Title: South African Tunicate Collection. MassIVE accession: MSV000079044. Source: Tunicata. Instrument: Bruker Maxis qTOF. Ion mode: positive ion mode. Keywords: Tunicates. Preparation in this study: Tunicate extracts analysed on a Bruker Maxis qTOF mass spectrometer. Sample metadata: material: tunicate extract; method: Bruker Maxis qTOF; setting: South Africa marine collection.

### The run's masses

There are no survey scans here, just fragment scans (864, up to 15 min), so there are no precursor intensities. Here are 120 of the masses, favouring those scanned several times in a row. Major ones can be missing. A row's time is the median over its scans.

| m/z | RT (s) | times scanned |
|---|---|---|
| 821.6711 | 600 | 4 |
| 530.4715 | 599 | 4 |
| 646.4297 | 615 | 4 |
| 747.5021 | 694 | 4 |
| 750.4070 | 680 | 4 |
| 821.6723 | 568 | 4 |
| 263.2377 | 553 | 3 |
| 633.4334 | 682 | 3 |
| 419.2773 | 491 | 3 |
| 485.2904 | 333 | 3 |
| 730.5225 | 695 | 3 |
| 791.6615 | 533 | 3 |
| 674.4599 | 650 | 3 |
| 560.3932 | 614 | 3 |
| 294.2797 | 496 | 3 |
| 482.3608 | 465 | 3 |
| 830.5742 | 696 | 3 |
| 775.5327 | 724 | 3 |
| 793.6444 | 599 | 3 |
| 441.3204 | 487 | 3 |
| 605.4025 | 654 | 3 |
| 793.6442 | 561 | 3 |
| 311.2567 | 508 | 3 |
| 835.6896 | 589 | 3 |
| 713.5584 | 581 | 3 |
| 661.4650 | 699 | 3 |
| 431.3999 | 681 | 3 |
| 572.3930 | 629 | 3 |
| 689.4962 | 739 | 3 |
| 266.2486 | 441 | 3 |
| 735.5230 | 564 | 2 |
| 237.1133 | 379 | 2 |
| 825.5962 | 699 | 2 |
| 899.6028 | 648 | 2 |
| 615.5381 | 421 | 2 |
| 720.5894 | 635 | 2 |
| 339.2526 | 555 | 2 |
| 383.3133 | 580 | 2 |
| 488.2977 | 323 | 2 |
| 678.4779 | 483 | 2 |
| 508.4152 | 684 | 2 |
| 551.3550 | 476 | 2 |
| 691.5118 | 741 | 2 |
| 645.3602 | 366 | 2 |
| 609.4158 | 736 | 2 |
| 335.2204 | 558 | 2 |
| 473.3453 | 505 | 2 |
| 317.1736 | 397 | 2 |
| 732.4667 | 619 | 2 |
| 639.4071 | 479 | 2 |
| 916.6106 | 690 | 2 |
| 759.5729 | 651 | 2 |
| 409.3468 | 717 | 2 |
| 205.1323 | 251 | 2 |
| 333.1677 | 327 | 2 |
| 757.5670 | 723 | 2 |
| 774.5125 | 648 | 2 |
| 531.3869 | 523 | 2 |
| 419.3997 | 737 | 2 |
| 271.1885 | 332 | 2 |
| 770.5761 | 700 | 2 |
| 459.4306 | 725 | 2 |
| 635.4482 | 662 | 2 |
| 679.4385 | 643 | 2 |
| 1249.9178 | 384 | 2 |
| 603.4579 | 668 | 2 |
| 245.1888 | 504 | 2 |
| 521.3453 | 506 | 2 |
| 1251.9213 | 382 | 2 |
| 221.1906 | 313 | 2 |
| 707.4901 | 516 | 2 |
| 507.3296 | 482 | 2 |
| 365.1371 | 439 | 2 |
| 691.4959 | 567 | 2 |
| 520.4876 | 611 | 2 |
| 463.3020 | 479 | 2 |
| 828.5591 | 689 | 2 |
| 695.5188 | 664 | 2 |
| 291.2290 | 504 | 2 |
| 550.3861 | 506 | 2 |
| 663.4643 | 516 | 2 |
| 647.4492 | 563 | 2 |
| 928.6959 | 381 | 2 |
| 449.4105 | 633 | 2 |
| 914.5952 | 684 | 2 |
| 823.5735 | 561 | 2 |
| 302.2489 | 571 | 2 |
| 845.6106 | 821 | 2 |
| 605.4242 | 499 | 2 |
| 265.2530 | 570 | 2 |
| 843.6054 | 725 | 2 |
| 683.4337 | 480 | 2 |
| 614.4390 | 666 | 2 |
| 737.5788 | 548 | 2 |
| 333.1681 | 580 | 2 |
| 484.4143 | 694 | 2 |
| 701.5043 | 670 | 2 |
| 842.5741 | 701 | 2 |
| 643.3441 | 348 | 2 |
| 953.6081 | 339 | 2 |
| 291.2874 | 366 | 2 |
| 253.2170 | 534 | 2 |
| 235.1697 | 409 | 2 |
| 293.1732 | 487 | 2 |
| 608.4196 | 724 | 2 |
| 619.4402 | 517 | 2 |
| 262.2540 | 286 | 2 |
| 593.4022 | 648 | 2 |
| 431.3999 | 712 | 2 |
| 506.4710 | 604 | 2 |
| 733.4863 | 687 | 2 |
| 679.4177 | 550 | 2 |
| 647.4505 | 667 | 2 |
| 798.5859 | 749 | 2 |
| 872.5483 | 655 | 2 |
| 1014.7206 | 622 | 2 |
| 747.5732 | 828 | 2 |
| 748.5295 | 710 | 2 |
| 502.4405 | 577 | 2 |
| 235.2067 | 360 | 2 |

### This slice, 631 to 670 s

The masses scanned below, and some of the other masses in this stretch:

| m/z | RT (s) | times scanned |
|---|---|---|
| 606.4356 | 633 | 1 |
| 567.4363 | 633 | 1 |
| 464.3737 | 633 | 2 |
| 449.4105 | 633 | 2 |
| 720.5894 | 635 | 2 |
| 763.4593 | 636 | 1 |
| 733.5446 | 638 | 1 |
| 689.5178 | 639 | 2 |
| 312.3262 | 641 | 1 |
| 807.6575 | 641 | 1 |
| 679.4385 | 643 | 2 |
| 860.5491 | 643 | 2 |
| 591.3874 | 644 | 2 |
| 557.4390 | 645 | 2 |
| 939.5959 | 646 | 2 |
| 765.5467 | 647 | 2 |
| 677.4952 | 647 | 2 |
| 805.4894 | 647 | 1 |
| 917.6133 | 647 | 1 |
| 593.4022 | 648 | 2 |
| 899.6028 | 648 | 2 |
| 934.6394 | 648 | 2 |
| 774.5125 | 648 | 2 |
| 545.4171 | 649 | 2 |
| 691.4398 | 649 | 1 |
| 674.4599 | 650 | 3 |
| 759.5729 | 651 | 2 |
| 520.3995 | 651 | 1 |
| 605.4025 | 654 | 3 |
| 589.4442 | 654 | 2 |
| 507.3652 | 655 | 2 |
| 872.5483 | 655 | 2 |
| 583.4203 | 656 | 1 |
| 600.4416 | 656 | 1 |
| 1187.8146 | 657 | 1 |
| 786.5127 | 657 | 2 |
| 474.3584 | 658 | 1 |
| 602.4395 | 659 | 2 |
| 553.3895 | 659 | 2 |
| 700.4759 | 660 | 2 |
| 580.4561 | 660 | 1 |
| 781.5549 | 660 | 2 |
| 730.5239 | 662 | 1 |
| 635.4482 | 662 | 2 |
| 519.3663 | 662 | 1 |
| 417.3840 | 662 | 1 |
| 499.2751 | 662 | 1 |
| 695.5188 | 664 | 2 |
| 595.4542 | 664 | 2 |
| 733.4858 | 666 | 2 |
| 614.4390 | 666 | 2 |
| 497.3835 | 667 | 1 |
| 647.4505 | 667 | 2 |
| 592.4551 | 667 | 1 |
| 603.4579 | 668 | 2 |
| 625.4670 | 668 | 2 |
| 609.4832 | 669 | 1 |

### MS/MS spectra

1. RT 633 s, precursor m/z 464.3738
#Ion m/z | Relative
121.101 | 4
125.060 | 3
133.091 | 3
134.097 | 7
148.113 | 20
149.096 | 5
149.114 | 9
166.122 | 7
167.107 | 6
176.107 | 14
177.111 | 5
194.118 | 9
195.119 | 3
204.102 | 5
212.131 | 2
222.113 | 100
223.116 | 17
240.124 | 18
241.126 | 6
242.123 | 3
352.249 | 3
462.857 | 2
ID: Ion formula C28H50NO4+; adduct and structure open. (p = 0.93). Likely class: Fatty Acyls.
Peak assignments:
240.124 = C12H18NO4+
222.113 = C12H16NO3+
204.102 = C12H14NO2+
194.118 = C11H16NO2+
176.107 = C11H14NO+
167.107 = C10H15O2+
166.122 = C10H16NO+
149.096 = C10H13O+
148.113 = C10H14N+
134.097 = C9H12N+

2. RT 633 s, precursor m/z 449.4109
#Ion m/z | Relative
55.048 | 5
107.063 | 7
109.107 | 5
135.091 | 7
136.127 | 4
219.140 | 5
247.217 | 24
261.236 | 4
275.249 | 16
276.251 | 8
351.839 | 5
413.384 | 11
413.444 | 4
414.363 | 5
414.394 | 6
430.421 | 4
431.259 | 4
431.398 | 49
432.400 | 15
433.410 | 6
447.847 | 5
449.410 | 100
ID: Formula candidates: C28H53N2O2+, score 0.90. If right, neutral C28H52N2O2, [M+H]+. If C28H53N2O2+: fragments: 431.398 C28H51N2O+, 275.249 C18H31N2+, 247.217 C16H27N2+, 219.140 C14H19O2+, 135.091 C8H11N2+.

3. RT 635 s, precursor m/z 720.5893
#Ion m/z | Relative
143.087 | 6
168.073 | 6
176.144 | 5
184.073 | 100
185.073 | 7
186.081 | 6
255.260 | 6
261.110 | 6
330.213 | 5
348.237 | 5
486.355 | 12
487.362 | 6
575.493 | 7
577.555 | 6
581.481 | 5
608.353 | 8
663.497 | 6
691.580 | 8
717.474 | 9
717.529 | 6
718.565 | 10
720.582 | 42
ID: Lipid: PC O-32:0 (C40H82NO7P, [M+H]+). Only the total of carbons and double bonds is known.
Peak assignments:
577.555 = C38H73O3+
486.355 = C23H53NO7P+
261.110 = C8H22O7P+
184.073 = C5H15NO4P+
176.144 = C12H18N+

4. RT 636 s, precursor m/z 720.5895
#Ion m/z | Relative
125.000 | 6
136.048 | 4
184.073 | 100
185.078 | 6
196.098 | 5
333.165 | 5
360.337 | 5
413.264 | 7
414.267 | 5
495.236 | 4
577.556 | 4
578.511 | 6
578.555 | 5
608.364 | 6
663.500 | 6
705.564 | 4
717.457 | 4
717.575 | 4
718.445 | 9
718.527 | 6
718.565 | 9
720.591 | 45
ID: ether phosphatidylcholine; PC O-32:0; C40H82NO7P; [M+H]+. Sum composition; the individual chains are not resolved.
Peak assignments:
720.591 = precursor
577.556 = C38H73O3+
413.264 = C19H42O7P+
196.098 = C10H14NO3+
184.073 = C5H15NO4P+
125.000 = C2H6O4P+

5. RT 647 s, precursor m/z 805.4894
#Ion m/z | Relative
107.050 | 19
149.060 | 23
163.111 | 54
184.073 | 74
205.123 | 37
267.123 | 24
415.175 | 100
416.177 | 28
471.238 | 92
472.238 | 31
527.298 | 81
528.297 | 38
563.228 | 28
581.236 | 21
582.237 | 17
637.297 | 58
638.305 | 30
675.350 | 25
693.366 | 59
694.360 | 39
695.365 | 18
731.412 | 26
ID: Fragments with one fitting formula: 107.050 C7H7O+.

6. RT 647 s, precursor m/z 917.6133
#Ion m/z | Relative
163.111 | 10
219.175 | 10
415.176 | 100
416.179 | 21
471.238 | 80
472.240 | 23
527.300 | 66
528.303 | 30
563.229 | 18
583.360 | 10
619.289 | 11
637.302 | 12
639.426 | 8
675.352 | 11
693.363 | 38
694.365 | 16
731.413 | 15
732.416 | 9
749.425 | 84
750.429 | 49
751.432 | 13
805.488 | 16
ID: [M+H]+ of C56H84O10; best candidate, uncertain: CC(C)(C)c1cc(CCC(=O)OCC(CO)(COC(=O)CCc2cc(C(C)(C)C)c(O)c(C(C)(C)C)c2)COC(=O)CCc2cc(C(C)(C)C)c(O)c(C(C)(C)C)c2)cc(C(C)(C)C)c1O. (p = 0.66).
Peak assignments:
805.488 = C48H69O10+
749.425 = C44H61O10+
731.413 = C44H59O9+
693.363 = C40H53O10+
675.352 = C40H51O9+
639.426 = C39H59O7+
637.302 = C36H45O10+
619.289 = C36H43O9+
583.360 = C35H51O7+
563.229 = C32H35O9+
527.300 = C31H43O7+
471.238 = C27H35O7+
415.176 = C23H27O7+
219.175 = C15H23O+
163.111 = C11H15O+
Chance of each structure for C56H84O10 [M+H]+:
CC(C)(C)c1cc(CCC(=O)OCC(CO)(COC(=O)CCc2cc(C(C)(C)C)c(O)c(C(C)(C)C)c2)COC(=O)CCc2cc(C(C)(C)C)c(O)c(C(C)(C)C)c2)cc(C(C)(C)C)c1O 0.66
something else 0.34

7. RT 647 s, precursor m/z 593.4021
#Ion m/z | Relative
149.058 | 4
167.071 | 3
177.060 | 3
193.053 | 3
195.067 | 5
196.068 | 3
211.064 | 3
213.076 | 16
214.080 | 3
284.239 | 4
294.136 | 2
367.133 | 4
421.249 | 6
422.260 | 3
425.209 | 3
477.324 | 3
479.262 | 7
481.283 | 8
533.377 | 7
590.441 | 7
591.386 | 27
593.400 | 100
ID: Best ion formula, uncertain: C32H58NaO8+. This scan alone may not settle the call.

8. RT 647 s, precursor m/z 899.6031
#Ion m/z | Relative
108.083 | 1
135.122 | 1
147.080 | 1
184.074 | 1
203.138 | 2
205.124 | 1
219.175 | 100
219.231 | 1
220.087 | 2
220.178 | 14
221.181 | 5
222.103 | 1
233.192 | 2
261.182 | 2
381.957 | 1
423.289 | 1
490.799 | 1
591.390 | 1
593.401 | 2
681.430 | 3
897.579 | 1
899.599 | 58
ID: Elutes with scan 6, and the two masses fit one molecule, C56H84O10, as [M+H]+ there and [M+H-H2O]+ here. So this ion is probably C56H83O9+.
Peak assignments:
899.599 = precursor
219.175 = C15H23O+
Chance of each structure for C56H84O10 [M+H-H2O]+:
CC(C)(C)c1cc(CCC(=O)OCC(CO)(COC(=O)CCc2cc(C(C)(C)C)c(O)c(C(C)(C)C)c2)COC(=O)CCc2cc(C(C)(C)C)c(O)c(C(C)(C)C)c2)cc(C(C)(C)C)c1O 0.32
something else 0.68

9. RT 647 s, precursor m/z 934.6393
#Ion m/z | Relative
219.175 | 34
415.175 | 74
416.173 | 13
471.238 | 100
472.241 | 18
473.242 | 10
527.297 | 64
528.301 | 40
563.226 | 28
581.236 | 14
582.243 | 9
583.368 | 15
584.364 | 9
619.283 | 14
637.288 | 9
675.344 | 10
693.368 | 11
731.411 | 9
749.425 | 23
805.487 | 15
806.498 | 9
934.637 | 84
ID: Comes out with scan 6, and together they fit one molecule, C56H84O10, as [M+H]+ there and [M+NH4]+ here. Tentatively CC(C)(C)c1cc(CCC(=O)OCC(CO)(COC(=O)CCc2cc(C(C)(C)C)c(O)c(C(C)(C)C)c2)COC(=O)CCc2cc(C(C)(C)C)c(O)c(C(C)(C)C)c2)cc(C(C)(C)C)c1O or a related isomer (C56H84O10, [M+NH4]+). This ion alone may not settle the call. (p = 0.51).
Peak assignments:
934.637 = precursor
805.487 = C48H69O10+
749.425 = C44H61O10+
693.368 = C40H53O10+
581.236 = C32H37O10+
471.238 = C27H35O7+
416.173 = C22H26NO7+
415.175 = C23H27O7+
219.175 = C15H23O+

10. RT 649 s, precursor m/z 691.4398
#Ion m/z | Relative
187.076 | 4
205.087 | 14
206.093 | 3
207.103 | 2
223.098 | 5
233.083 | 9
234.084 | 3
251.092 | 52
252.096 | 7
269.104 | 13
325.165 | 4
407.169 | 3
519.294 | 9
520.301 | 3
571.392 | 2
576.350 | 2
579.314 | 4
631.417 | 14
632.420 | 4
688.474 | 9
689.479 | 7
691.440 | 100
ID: Best ion formula, uncertain: C37H64NaO10+. (p = 0.59).
Peak assignments:
691.440 = precursor
631.417 = C35H60NaO8+ loss of C2H4O2
579.314 = C29H48NaO10+
519.294 = C27H44NaO8+
407.169 = C19H28NaO8+
269.104 = C13H17O6+
251.092 = C13H15O5+
233.083 = C13H13O4+
223.098 = C12H15O4+
205.087 = C12H13O3+
187.076 = C12H11O2+

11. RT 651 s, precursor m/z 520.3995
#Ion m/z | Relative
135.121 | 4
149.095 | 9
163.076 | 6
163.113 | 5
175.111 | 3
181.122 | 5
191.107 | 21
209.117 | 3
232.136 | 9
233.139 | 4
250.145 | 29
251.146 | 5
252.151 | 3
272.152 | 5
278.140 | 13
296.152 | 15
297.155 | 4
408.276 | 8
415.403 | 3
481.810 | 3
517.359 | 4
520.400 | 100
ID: Fragments with one fitting formula: 163.113 C11H15O+.

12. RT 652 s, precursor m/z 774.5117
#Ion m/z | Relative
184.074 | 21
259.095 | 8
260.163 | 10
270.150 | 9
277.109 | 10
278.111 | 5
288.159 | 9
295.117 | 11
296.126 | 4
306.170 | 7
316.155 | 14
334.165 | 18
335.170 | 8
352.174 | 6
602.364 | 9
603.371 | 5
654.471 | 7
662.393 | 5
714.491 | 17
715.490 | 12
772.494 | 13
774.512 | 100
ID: Best ion formula, uncertain: C44H73NO8P+. This scan alone may not settle the call. (p = 0.73).
Peak assignments:
774.512 = precursor
714.491 = C42H69NO6P+ loss of C2H4O2
602.364 = C34H53NO6P+
306.170 = C17H24NO4+
296.126 = C11H23NO6P+
277.109 = C15H17O5+
270.150 = C17H20NO2+
184.074 = C5H15NO4P+

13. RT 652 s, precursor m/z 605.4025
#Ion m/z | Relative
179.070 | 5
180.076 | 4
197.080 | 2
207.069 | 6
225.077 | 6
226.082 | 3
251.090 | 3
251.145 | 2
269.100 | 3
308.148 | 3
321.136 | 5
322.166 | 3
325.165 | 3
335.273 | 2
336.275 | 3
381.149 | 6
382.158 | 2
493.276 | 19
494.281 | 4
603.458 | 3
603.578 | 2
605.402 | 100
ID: C33H58NaO8+; most likely C33H58O8 as [M+Na]+. No structure assigned. This scan alone may not settle the call. (p = 0.73).
Peak assignments:
605.402 = precursor
493.276 = C25H42NaO8+
321.136 = C17H21O6+
269.100 = C11H18NaO6+
251.145 = C18H19O+
251.090 = C11H16NaO5+
225.077 = C11H13O5+
179.070 = C10H11O3+

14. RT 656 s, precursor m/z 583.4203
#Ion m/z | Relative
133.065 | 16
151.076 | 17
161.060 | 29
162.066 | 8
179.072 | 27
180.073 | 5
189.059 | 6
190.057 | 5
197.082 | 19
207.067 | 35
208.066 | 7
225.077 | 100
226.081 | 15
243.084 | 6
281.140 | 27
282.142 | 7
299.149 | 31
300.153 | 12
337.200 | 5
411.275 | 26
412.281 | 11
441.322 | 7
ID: Appears at about the same time as scan 13, and the two masses fit one molecule, C33H58O8, as [M+Na]+ there and [M+H]+ here. So this ion is probably C33H59O8+.
Peak assignments:
441.322 = C25H45O6+
411.275 = C23H39O6+
337.200 = C19H29O5+
299.149 = C15H23O6+
281.140 = C15H21O5+
225.077 = C11H13O5+
207.067 = C11H11O4+
197.082 = C10H13O4+
179.072 = C10H11O3+
161.060 = C10H9O2+
151.076 = C9H11O2+
133.065 = C9H9O+

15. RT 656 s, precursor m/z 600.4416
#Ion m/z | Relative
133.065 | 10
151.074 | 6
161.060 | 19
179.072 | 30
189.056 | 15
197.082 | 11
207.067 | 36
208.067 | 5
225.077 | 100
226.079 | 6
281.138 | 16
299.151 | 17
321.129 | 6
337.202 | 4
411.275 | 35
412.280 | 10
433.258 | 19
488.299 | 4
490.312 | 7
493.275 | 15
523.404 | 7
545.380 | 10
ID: Best ion formula, uncertain: C33H62NO8+. (p = 0.66).
Peak assignments:
523.404 = C31H55O6+ loss of C2H7NO2
411.275 = C23H39O6+
299.151 = C15H23O6+
281.138 = C15H21O5+
225.077 = C11H13O5+
207.067 = C11H11O4+
197.082 = C10H13O4+
189.056 = C11H9O3+
161.060 = C10H9O2+
151.074 = C9H11O2+
133.065 = C9H9O+

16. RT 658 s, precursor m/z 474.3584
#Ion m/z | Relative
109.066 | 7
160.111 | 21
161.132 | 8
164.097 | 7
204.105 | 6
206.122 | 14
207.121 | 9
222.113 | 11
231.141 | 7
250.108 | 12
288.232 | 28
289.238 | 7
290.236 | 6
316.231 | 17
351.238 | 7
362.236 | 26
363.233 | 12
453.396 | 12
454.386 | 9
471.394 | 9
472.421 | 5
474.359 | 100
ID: Fragments with one fitting formula: 109.066 C7H9O+. Formula candidates: C26H52NO4S+, score 0.24.

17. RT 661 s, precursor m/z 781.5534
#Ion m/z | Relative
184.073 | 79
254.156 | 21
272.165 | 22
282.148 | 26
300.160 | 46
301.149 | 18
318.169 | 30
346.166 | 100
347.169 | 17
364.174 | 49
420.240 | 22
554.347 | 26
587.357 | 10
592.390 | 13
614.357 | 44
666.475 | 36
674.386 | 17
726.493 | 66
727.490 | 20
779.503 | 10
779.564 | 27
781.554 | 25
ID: Best ion formula, uncertain: C44H79NO8P+. What was isolated is the M+1 isotope of that ion.

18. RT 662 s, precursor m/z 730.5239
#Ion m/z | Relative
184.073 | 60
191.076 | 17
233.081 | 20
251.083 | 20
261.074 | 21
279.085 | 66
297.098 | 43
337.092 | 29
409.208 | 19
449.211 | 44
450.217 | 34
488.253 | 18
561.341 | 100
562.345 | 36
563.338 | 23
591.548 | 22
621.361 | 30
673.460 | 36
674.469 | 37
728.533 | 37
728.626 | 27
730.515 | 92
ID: No annotation.

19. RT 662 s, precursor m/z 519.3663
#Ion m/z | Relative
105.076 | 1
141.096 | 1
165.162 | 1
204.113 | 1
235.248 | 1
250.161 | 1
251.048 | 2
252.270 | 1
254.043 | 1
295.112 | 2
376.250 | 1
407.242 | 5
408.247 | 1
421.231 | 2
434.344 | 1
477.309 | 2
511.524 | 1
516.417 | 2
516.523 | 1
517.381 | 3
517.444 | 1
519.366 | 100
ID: Best ion formula, uncertain: C29H52NaO6+. This ion alone may not settle the call.

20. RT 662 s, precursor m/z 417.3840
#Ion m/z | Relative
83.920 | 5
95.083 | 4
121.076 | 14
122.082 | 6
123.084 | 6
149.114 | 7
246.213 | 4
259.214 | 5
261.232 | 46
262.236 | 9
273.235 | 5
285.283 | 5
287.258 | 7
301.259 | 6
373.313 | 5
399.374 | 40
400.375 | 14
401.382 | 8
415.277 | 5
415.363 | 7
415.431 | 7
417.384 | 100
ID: Best ion formula, uncertain: C27H49N2O+. (p = 0.60).
Peak assignments:
417.384 = precursor
399.374 = C27H47N2+ loss of H2O
273.235 = C18H29N2+
261.232 = C17H29N2+
121.076 = C7H9N2+

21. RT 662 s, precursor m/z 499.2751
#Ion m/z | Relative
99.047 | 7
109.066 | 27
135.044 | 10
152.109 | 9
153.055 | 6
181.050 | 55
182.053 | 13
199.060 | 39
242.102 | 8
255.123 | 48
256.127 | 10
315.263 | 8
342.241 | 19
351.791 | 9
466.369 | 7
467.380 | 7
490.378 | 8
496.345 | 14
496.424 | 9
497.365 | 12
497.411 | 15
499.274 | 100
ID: Fragments with one fitting formula: 152.109 C9H14NO+, 109.066 C7H9O+.

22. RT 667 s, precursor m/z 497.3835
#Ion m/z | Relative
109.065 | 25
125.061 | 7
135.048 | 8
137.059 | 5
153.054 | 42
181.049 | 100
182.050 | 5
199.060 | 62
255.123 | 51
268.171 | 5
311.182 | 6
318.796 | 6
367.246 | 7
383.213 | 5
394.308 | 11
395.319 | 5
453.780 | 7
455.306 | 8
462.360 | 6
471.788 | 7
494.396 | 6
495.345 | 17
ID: C29H53O6+; most likely C29H52O6 as [M+H]+. No structure assigned. (p = 0.79).
Peak assignments:
395.319 = C24H43O4+
367.246 = C21H35O5+
255.123 = C13H19O5+
199.060 = C9H11O5+
181.049 = C9H9O4+
153.054 = C8H9O3+
137.059 = C8H9O2+
125.061 = C7H9O2+
109.065 = C7H9O+

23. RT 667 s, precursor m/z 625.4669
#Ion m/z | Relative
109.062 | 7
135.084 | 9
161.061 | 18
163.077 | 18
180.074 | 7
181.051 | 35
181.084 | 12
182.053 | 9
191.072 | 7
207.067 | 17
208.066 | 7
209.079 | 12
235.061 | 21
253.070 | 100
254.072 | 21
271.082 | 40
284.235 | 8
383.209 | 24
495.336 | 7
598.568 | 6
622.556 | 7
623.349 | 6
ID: Best ion formula, uncertain: C36H65O8+. (p = 0.59).
Peak assignments:
495.336 = C28H47O7+
383.209 = C20H31O7+
271.082 = C12H15O7+
253.070 = C12H13O6+
235.061 = C12H11O5+
207.067 = C11H11O4+
191.072 = C11H11O3+
181.051 = C9H9O4+
161.061 = C10H9O2+

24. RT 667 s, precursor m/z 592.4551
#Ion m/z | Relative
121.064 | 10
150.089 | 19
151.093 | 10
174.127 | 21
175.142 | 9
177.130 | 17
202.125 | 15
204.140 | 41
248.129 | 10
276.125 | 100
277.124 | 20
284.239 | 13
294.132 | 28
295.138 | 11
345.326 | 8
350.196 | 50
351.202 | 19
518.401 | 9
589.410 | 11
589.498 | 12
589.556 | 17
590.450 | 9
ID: Formula candidates: C35H62NO6+, score 0.32.

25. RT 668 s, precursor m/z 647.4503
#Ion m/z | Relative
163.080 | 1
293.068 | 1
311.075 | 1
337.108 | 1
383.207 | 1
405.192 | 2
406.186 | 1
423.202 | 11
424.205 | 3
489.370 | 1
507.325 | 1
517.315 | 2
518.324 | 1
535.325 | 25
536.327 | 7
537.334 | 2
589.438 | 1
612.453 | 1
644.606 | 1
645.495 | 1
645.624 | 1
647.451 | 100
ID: Best ion formula, uncertain: C36H64NaO8+. (p = 0.57).
Peak assignments:
647.451 = precursor
535.325 = C28H48NaO8+
517.315 = C28H46NaO7+
423.202 = C20H32NaO8+
405.192 = C20H30NaO7+

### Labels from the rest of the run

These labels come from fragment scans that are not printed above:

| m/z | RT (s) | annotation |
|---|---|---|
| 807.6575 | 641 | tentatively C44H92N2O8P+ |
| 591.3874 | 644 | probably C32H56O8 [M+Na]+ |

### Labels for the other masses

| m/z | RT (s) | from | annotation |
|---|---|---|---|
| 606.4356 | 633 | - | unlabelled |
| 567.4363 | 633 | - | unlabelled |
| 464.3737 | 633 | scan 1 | C28H50NO4+ |
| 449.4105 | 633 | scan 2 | unlabelled |
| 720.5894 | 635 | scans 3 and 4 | PC O-32:0, C40H82NO7P [M+H]+ |
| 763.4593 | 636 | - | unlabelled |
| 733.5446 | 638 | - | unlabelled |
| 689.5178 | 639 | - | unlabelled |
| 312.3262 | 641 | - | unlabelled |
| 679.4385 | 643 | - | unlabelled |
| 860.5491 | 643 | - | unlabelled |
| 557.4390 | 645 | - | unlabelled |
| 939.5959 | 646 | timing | probably [M+Na]+ of the molecule that gives 917.6133 (C56H84O10), usually a lab contaminant |
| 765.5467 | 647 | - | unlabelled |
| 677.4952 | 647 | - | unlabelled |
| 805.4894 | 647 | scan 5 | unlabelled |
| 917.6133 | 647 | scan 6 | tentatively CC(C)(C)c1cc(CCC(=O)OCC(CO)(COC(=O)CCc2cc(C(C)(C)C)c(O)c(C(C)(C)C)c2)COC(=O)CCc2cc(C(C)(C)C)c(O)c(C(C)(C)C)c2)cc(C(C)(C)C)c1O, C56H84O10 [M+H]+, usually a lab contaminant |
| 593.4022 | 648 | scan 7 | tentatively C32H58NaO8+ |
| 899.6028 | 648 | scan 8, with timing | probably [M+H-H2O]+ of the molecule that gives 917.6133 (C56H84O10), usually a lab contaminant |
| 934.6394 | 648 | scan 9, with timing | probably [M+NH4]+ of the molecule that gives 917.6133 (C56H84O10), usually a lab contaminant |
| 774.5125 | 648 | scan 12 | tentatively C44H73NO8P+ |
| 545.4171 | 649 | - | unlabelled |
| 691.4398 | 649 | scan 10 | tentatively C37H64NaO10+ |
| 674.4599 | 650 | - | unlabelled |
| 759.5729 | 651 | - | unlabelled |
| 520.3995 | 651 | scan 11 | unlabelled |
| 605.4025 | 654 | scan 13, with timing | probably [M+Na]+ of the molecule that gives 583.4203 (C33H58O8) |
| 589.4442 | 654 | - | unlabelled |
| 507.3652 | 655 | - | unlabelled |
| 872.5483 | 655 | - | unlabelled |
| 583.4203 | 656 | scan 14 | probably C33H58O8 [M+H]+ |
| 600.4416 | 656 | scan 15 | tentatively C33H62NO8+ |
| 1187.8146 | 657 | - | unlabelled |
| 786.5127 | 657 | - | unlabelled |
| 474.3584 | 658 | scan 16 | unlabelled |
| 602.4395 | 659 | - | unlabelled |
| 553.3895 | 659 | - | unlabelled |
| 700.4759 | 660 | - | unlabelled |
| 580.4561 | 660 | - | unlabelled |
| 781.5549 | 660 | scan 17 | perhaps an isotope peak of C44H79NO8P+ |
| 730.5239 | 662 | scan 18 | unlabelled |
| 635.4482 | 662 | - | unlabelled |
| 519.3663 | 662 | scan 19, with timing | probably [M+Na]+ of the molecule that gives 497.3835 (C29H52O6) |
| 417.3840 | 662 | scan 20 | tentatively C27H49N2O+ |
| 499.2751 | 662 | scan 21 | unlabelled |
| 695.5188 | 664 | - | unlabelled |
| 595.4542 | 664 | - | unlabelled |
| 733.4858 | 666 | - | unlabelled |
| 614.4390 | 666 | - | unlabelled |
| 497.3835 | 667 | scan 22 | probably C29H52O6 [M+H]+ |
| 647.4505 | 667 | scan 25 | tentatively C36H64NaO8+ |
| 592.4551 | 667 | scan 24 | unlabelled |
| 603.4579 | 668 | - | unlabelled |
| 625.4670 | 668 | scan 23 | tentatively C36H65O8+ |
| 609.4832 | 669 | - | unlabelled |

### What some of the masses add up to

- At 647 s, 4 masses probably come from one molecule, tentatively CC(C)(C)c1cc(CCC(=O)OCC(CO)(COC(=O)CCc2cc(C(C)(C)C)c(O)c(C(C)(C)C)c2)COC(=O)CCc2cc(C(C)(C)C)c(O)c(C(C)(C)C)c2)cc(C(C)(C)C)c1O (C56H84O10), usually a lab contaminant: 917.6133 [M+H]+, 939.5959 [M+Na]+, 934.6394 [M+NH4]+ and 899.6028 [M+H-H2O]+.
- At 656 s, 2 masses probably come from one molecule, C33H58O8: 583.4203 [M+H]+ and 605.4025 [M+Na]+.
- At 667 s, 2 masses probably come from one molecule, C29H52O6: 497.3835 [M+H]+ and 519.3663 [M+Na]+.